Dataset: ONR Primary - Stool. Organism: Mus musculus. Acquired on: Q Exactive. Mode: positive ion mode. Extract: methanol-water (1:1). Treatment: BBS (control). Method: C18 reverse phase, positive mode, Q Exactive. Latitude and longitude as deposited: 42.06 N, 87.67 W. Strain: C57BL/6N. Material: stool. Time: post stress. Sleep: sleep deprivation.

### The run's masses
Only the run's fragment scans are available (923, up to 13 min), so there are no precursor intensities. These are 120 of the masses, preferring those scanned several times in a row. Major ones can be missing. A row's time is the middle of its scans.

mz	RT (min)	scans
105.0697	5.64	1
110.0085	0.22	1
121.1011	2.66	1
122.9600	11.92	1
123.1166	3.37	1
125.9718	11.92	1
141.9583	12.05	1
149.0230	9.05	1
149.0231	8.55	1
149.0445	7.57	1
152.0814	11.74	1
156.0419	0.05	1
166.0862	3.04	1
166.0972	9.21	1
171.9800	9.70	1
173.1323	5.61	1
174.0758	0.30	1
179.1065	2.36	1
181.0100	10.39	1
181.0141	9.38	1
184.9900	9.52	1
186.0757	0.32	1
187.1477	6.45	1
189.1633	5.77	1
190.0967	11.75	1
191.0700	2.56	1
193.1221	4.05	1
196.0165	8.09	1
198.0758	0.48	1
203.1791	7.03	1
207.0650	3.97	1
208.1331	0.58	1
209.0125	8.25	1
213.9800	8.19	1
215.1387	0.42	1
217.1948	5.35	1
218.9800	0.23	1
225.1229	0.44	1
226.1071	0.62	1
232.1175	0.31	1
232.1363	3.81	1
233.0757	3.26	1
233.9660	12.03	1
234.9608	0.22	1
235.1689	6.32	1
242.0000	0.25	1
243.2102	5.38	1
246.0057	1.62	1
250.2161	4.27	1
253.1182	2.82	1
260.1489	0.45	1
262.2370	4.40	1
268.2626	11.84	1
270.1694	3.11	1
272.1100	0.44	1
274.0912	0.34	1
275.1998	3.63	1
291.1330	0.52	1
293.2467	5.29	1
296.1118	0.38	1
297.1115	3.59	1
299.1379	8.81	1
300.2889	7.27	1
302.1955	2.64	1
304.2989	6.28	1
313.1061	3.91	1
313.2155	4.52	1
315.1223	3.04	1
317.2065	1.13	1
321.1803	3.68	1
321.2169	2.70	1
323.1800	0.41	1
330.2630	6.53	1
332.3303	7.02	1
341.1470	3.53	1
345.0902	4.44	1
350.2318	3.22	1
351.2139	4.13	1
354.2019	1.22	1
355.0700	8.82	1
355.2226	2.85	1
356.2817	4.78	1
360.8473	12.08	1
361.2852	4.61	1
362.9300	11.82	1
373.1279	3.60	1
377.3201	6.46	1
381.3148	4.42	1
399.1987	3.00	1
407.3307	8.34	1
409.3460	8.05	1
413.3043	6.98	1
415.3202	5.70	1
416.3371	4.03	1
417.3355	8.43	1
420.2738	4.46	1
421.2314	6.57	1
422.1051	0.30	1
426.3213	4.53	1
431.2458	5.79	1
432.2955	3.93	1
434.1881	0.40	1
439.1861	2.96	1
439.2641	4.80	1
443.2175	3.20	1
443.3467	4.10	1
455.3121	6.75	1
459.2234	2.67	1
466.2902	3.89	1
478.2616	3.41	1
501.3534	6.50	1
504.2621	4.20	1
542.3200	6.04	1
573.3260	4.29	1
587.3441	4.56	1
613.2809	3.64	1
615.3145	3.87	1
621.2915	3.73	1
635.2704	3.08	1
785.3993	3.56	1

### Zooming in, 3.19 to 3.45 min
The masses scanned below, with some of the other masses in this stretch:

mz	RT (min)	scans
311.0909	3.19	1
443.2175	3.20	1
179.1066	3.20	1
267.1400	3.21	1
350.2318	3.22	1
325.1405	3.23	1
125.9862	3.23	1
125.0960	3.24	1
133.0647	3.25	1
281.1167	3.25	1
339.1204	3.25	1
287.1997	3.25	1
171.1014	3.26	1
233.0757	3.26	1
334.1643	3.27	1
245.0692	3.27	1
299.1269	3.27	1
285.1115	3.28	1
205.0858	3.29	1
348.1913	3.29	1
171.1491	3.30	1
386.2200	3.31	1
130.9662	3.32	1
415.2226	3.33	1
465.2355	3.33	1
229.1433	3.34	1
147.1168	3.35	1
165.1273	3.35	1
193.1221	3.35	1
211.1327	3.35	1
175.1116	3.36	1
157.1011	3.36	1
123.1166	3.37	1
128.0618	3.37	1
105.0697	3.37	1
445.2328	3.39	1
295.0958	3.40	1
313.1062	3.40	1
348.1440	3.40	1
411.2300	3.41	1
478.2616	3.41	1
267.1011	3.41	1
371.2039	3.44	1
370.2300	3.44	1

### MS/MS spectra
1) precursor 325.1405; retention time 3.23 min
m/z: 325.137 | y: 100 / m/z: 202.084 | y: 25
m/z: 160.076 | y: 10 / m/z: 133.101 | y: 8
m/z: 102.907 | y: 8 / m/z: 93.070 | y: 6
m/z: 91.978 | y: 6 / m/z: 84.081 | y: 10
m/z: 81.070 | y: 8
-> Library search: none. No confident formula. Small ions: 133.101 C10H13+, 93.070 C7H9+, 84.081 C5H10N+, 81.070 C6H9+. Commonly read as 84.081 (lysine or pipecolate immonium), though other structures fit.

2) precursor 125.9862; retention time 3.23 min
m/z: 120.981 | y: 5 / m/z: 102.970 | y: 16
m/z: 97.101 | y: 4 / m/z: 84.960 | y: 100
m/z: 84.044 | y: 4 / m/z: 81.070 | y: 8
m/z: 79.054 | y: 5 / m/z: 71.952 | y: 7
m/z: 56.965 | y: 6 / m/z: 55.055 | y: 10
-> Reads as calcium adduct ion (CaC3H4NO2+). Estimated probability 0.65.

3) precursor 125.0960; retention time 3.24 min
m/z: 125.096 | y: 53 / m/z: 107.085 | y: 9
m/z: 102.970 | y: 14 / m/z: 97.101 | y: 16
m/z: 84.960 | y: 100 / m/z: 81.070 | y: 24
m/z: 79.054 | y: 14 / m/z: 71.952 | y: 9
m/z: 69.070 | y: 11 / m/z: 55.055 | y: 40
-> Best ion formula, uncertain: C8H13O+. Possibly formed in the source.

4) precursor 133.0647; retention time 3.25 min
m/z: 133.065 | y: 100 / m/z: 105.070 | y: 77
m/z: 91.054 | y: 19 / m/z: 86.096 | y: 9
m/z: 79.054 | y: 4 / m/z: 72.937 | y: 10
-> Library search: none. No confident formula. Precursor loses CO to 105.070, C2H2O to 91.054. Small ions: 105.070 C8H9+, 91.054 C7H7+, 86.096 C5H12N+. Commonly read as 91.054 (benzyl or tropylium), though other structures fit.

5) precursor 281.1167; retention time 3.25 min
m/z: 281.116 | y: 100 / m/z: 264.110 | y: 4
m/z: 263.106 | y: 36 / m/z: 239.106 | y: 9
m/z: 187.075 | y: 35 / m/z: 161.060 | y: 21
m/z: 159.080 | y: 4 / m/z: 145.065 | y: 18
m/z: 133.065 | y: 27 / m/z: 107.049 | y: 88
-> The ion is C18H17O3+. Estimated probability 1.00.

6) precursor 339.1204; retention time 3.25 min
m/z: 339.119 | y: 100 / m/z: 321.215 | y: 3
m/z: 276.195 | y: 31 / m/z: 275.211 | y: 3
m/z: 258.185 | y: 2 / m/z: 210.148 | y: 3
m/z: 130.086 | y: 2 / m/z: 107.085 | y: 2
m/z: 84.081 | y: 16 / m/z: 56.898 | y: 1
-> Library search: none. No confident formula. Small ions: 130.086 C6H12NO2+, 107.085 C8H11+, 84.081 C5H10N+. Commonly read as 84.081 (lysine or pipecolate immonium), though other structures fit.

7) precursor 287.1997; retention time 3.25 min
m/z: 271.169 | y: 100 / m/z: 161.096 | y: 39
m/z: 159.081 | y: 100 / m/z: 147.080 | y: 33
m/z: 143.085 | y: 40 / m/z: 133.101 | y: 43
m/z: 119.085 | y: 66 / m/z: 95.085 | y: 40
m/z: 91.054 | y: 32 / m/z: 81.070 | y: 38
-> The ion is C19H27O2+. Estimated probability 0.98.

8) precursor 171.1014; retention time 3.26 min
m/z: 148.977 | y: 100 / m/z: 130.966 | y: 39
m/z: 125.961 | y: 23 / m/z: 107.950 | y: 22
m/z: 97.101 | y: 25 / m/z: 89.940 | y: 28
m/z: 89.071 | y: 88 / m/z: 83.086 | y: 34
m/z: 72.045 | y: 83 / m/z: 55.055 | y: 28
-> The ion is C9H15O3+. Some main peaks are unassigned, so the spectrum may be mixed.

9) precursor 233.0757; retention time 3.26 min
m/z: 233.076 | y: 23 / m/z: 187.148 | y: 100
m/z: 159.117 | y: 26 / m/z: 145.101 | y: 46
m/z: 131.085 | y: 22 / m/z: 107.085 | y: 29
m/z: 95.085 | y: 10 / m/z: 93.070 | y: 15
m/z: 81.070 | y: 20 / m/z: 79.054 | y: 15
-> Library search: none. No confident formula. Small ions: 145.101 C11H13+, 131.085 C10H11+, 107.085 C8H11+, 93.070 C7H9+, 81.070 C6H9+.

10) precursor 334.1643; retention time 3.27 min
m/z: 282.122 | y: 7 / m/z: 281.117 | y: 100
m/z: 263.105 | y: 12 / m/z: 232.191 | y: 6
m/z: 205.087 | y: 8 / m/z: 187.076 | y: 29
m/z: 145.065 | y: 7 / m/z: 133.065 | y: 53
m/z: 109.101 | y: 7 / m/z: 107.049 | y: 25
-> Ion C18H24NO5+, likely [M+NH4]+ of C18H20O5; structure open. Estimated probability 0.96.

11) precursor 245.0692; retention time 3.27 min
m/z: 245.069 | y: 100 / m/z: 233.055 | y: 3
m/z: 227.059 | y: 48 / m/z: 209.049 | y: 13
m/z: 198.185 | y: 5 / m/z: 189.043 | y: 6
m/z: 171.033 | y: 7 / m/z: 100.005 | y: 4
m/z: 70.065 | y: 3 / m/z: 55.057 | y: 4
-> Reads as metal adduct ion. Estimated probability 0.92.

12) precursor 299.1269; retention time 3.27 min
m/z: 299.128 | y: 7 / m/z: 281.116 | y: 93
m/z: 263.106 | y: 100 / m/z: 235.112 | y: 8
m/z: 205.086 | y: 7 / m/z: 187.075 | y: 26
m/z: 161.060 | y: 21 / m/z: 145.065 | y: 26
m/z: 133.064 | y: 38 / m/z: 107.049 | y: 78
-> Comes out with scan 10, and the two masses fit one molecule, C18H20O5, as [M+NH4]+ there and [M+H-H2O]+ here. Without that clue: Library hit: Enterolactone; C18H18O4; [M+H]+; O=C1OCC(Cc2cccc(O)c2)C1Cc1cccc(O)c1. Isomers are not excluded.

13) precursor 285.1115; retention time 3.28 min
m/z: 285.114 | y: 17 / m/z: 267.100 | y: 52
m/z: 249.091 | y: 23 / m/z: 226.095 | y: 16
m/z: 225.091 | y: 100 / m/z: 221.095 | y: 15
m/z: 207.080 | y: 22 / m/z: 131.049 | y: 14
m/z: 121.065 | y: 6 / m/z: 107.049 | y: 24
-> The ion is C17H17O4+. Estimated probability 1.00.

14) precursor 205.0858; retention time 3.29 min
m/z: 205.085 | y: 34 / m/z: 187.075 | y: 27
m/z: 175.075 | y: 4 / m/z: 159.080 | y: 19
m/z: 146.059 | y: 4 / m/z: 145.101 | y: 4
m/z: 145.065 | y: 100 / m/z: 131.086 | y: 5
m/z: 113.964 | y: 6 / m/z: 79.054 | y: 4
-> The ion is C12H13O3+. Estimated probability 1.00.

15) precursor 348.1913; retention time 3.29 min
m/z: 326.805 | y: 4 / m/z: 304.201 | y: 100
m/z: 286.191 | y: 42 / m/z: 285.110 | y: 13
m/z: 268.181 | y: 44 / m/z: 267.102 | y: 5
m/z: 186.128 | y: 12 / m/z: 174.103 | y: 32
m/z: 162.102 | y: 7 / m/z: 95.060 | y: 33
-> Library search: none. Ranked ion formulas (unconfirmed): C18H26N3O4+, score 0.82. The first would be C18H25N3O4 as [M+H]+. Precursor loses CO2 to 304.201. Small ions: 162.102 C9H12N3+, 95.060 C5H7N2+.

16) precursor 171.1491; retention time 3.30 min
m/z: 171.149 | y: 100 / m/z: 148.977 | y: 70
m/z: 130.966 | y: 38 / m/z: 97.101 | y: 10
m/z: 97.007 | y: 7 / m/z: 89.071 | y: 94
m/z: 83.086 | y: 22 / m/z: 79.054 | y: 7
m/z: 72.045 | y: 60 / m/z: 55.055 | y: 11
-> [M+H]+ of C9H18N2O; best candidate, uncertain: 3-Cyclohexyl-1,1-dimethylurea, CN(C)C(=O)NC1CCCCC1. Estimated probability 0.58.
Possible structures for C9H18N2O [M+H]+ (probability):
- 3-Cyclohexyl-1,1-dimethylurea, CN(C)C(=O)NC1CCCCC1 (58%)
- something else (42%)

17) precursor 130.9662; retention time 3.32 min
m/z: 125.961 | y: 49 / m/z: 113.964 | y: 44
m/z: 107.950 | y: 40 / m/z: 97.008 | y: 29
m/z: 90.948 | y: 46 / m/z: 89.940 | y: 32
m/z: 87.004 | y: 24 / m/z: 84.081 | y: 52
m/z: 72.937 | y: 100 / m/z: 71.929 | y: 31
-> Reads as inorganic or metal-containing ion. Estimated probability 0.80.

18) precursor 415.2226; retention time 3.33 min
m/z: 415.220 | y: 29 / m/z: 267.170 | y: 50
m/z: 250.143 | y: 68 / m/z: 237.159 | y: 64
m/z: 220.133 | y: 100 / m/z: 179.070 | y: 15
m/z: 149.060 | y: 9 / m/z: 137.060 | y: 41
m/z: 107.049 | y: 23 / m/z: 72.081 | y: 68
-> Ion C23H31N2O5+, likely [M+H]+ of C23H30N2O5; structure open. Estimated probability 0.98.
Possible structures for C23H30N2O5 [M+H]+ (probability):
- COc1cc(CCC(=O)NCCCCNC(=O)CCc2ccc(O)cc2)ccc1O (in silico) (20%)
- something else (80%)

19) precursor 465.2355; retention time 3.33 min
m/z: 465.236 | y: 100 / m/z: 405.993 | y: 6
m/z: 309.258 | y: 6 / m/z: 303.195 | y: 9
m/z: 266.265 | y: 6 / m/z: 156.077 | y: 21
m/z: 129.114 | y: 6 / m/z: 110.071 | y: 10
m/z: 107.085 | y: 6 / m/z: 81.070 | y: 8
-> Ion C25H34N2NaO5+, likely [M+Na]+ of C25H34N2O5; structure open. This ion alone may not settle the call. Estimated probability 0.76.

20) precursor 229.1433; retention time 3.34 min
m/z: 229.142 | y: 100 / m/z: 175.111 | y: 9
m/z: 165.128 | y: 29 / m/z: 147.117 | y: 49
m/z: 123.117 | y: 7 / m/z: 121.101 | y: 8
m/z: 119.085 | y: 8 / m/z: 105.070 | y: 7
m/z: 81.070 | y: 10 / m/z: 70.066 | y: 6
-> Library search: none. No confident formula. Precursor loses 3 H2O to 175.111, CH2O2 + H2O to 165.128. Small ions: 165.128 C11H17O+, 123.117 C9H15+, 121.101 C9H13+, 81.070 C6H9+, 70.066 C4H8N+.

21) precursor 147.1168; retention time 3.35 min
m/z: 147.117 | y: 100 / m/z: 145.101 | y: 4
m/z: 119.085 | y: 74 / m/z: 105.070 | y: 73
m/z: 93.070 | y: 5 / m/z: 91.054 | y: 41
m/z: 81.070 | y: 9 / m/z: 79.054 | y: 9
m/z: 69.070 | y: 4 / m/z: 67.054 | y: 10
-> The ion is C11H15+. Estimated probability 1.00.

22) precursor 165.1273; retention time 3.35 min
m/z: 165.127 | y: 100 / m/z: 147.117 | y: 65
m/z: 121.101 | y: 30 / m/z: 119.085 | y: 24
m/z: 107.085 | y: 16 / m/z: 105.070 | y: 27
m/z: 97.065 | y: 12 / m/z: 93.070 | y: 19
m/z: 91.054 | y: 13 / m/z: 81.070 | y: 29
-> The ion is C11H17O+. Possibly formed in the source. Estimated probability 1.00.

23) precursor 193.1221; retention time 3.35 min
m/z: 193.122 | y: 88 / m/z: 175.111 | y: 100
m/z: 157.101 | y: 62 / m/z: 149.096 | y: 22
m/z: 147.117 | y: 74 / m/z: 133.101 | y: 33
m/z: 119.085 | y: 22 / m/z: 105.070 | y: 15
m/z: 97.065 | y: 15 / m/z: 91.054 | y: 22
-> The ion is C12H17O2+. Estimated probability 1.00.

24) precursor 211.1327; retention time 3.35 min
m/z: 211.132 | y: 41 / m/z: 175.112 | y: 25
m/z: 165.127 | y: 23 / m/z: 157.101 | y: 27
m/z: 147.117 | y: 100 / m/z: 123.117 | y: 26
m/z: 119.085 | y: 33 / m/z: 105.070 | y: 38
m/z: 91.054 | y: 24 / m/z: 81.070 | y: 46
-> A weak lead: FA 12:2;O2, C12H20O4, [M+H-H2O]+. Estimated probability 0.50.

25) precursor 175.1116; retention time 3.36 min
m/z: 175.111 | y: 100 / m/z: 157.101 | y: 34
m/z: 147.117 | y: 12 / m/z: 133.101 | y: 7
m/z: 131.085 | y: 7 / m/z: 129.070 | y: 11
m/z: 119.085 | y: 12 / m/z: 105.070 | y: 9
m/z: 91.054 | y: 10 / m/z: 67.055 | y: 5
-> The ion is C12H15O+. Possibly formed in the source. Estimated probability 1.00.

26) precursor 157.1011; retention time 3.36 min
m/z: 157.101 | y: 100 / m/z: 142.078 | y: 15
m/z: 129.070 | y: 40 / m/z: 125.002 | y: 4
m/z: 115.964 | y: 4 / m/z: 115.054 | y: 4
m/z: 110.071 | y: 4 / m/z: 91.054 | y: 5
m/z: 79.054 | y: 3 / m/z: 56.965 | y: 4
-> The ion is C12H13+. Estimated probability 1.00.

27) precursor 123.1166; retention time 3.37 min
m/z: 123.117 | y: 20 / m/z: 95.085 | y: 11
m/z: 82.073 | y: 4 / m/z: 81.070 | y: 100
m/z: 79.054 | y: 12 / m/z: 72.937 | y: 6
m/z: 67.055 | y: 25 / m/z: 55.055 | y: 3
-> The ion is C9H15+. Estimated probability 1.00.

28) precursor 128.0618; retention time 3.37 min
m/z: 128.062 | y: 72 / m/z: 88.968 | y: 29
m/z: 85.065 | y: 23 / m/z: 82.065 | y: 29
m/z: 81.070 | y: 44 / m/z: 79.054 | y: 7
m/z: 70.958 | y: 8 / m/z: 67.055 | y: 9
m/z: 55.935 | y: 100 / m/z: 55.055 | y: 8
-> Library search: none. No confident formula. Small ions: 67.055 C5H7+.

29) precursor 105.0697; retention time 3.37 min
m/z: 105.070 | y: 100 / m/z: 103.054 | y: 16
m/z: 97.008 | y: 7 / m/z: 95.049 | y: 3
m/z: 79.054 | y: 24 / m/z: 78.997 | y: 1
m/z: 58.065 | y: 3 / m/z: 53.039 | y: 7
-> The ion is C8H9+. Estimated probability 1.00.

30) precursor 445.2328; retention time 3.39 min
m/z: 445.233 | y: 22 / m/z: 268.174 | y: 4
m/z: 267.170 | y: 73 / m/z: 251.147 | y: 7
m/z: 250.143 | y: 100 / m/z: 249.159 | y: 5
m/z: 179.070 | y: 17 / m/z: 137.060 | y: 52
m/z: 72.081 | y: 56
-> [M+H]+ of C24H32N2O6; best candidate, uncertain: JBIR-94, COc1cc(CCC(=O)NCCCCNC(=O)CCc2ccc(O)c(OC)c2)ccc1O. Estimated probability 0.70. Class: Phenols.
Possible structures for C24H32N2O6 [M+H]+ (probability):
- JBIR-94, COc1cc(CCC(=O)NCCCCNC(=O)CCc2ccc(O)c(OC)c2)ccc1O (70%)
- something else (30%)

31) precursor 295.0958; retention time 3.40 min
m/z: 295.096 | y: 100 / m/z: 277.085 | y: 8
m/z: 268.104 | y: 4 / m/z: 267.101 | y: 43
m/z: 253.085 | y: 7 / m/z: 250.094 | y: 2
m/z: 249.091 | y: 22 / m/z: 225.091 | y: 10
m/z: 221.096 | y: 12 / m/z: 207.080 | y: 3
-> The ion is C18H15O4+. Estimated probability 1.00.

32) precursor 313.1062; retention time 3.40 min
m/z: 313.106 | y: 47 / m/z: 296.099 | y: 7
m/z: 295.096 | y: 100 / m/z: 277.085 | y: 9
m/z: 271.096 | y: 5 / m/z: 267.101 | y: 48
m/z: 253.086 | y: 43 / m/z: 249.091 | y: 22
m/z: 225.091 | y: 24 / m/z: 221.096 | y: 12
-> Ion C18H17O5+, likely [M+H]+ of C18H16O5; structure open. Estimated probability 0.90.

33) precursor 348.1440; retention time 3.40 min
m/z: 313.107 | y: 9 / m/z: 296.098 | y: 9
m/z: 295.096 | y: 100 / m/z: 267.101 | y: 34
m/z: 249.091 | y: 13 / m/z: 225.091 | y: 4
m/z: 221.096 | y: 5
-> The ion is C18H22NO6+. Estimated probability 0.99.

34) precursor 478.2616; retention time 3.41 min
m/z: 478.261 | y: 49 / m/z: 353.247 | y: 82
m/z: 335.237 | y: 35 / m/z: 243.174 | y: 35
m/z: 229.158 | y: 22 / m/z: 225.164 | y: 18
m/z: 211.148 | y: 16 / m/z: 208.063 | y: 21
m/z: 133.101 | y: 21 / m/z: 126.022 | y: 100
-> Ion C26H40NO5S+, likely [M+H-2H2O]+ of C26H43NO7S; structure open. Estimated probability 0.74.
Possible structures (probability):
- CC(CCC(=O)NCCS(=O)(=O)O)C1CCC2C3C=CC4CC(=O)CCC4(C)C3CC(O)C12C as [M+H-H2O]+ (in silico) (7%)
- CC(CCC(=O)NCCS(=O)(=O)O)C1CCC2=C3CCC4CC(=O)CCC4(C)C3C=CC21C as [M+H]+ (in silico) (4%)
- something else (89%)

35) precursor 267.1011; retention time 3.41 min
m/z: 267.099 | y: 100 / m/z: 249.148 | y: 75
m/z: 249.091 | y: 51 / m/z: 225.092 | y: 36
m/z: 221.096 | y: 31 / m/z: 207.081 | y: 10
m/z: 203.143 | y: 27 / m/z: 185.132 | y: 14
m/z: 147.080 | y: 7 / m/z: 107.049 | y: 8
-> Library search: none. No confident formula. Precursor loses H2O to 249.091, C2H2O to 225.092, CH2O2 to 221.096, C2H4O2 to 207.081. Small ions: 107.049 C7H7O+.

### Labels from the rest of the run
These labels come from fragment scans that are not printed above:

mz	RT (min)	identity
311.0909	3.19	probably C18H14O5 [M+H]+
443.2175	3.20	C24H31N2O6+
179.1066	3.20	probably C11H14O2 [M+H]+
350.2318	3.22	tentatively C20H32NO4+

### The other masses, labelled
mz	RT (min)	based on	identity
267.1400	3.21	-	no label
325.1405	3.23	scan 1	no label
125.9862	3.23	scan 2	probably a calcium adduct ion
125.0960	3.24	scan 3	tentatively C8H13O+
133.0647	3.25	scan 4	no label
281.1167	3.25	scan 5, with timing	probably [M+H-H2O]+ of the molecule that gives 299.1269 (putatively Enterolactone)
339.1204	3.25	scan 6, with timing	probably [M+Na]+ of the molecule that gives 334.1643 (C18H20O5)
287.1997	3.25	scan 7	C19H27O2+
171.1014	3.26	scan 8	probably C9H15O3+ (the spectrum may be mixed)
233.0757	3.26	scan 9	no label
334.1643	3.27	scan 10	probably C18H20O5 [M+NH4]+
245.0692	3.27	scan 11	probably a metal adduct ion
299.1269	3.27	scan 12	putatively Enterolactone, C18H18O4 [M+H]+
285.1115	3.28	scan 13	C17H17O4+
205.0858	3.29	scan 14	C12H13O3+
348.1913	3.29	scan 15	no label
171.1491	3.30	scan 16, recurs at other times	tentatively 3-Cyclohexyl-1,1-dimethylurea, C9H18N2O [M+H]+ (perhaps background, or a peak's tail)
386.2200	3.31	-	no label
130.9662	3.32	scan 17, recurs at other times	probably an inorganic or metal-containing ion (perhaps background, or a peak's tail)
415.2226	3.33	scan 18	probably C23H30N2O5 [M+H]+
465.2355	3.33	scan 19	probably C25H34N2O5 [M+Na]+
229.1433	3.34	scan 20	no label
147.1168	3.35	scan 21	C11H15+
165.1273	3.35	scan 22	C11H17O+
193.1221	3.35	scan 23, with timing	probably [M+H-2H2O]+ of the molecule that gives 211.1327 (tentatively FA 12:2;O2)
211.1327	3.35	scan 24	tentatively FA 12:2;O2, C12H20O4 [M+H-H2O]+
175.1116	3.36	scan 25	C12H15O+
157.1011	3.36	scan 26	C12H13+
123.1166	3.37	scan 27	C9H15+
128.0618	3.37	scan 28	no label
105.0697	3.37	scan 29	C8H9+
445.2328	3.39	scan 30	tentatively JBIR-94, C24H32N2O6 [M+H]+
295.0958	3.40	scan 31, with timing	probably [M+H-H2O]+ of the molecule that gives 313.1062 (C18H16O5)
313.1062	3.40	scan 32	probably C18H16O5 [M+H]+
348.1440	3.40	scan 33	C18H22NO6+
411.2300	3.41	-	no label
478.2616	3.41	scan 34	probably C26H43NO7S [M+H-2H2O]+
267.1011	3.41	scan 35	no label
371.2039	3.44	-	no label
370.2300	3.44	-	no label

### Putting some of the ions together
- At 3.27 min, 2 masses probably come from one molecule, C18H20O5: 334.1643 [M+NH4]+ and 339.1204 [M+Na]+.
- At 3.27 min, 2 masses probably come from one molecule, putatively Enterolactone (C18H18O4): 299.1269 [M+H]+ and 281.1167 [M+H-H2O]+.
- At 3.35 min, 2 masses probably come from one molecule, tentatively FA 12:2;O2 (C12H20O4): 211.1327 [M+H-H2O]+ and 193.1221 [M+H-2H2O]+.
- At 3.40 min, 2 masses probably come from one molecule, C18H16O5: 313.1062 [M+H]+ and 295.0958 [M+H-H2O]+.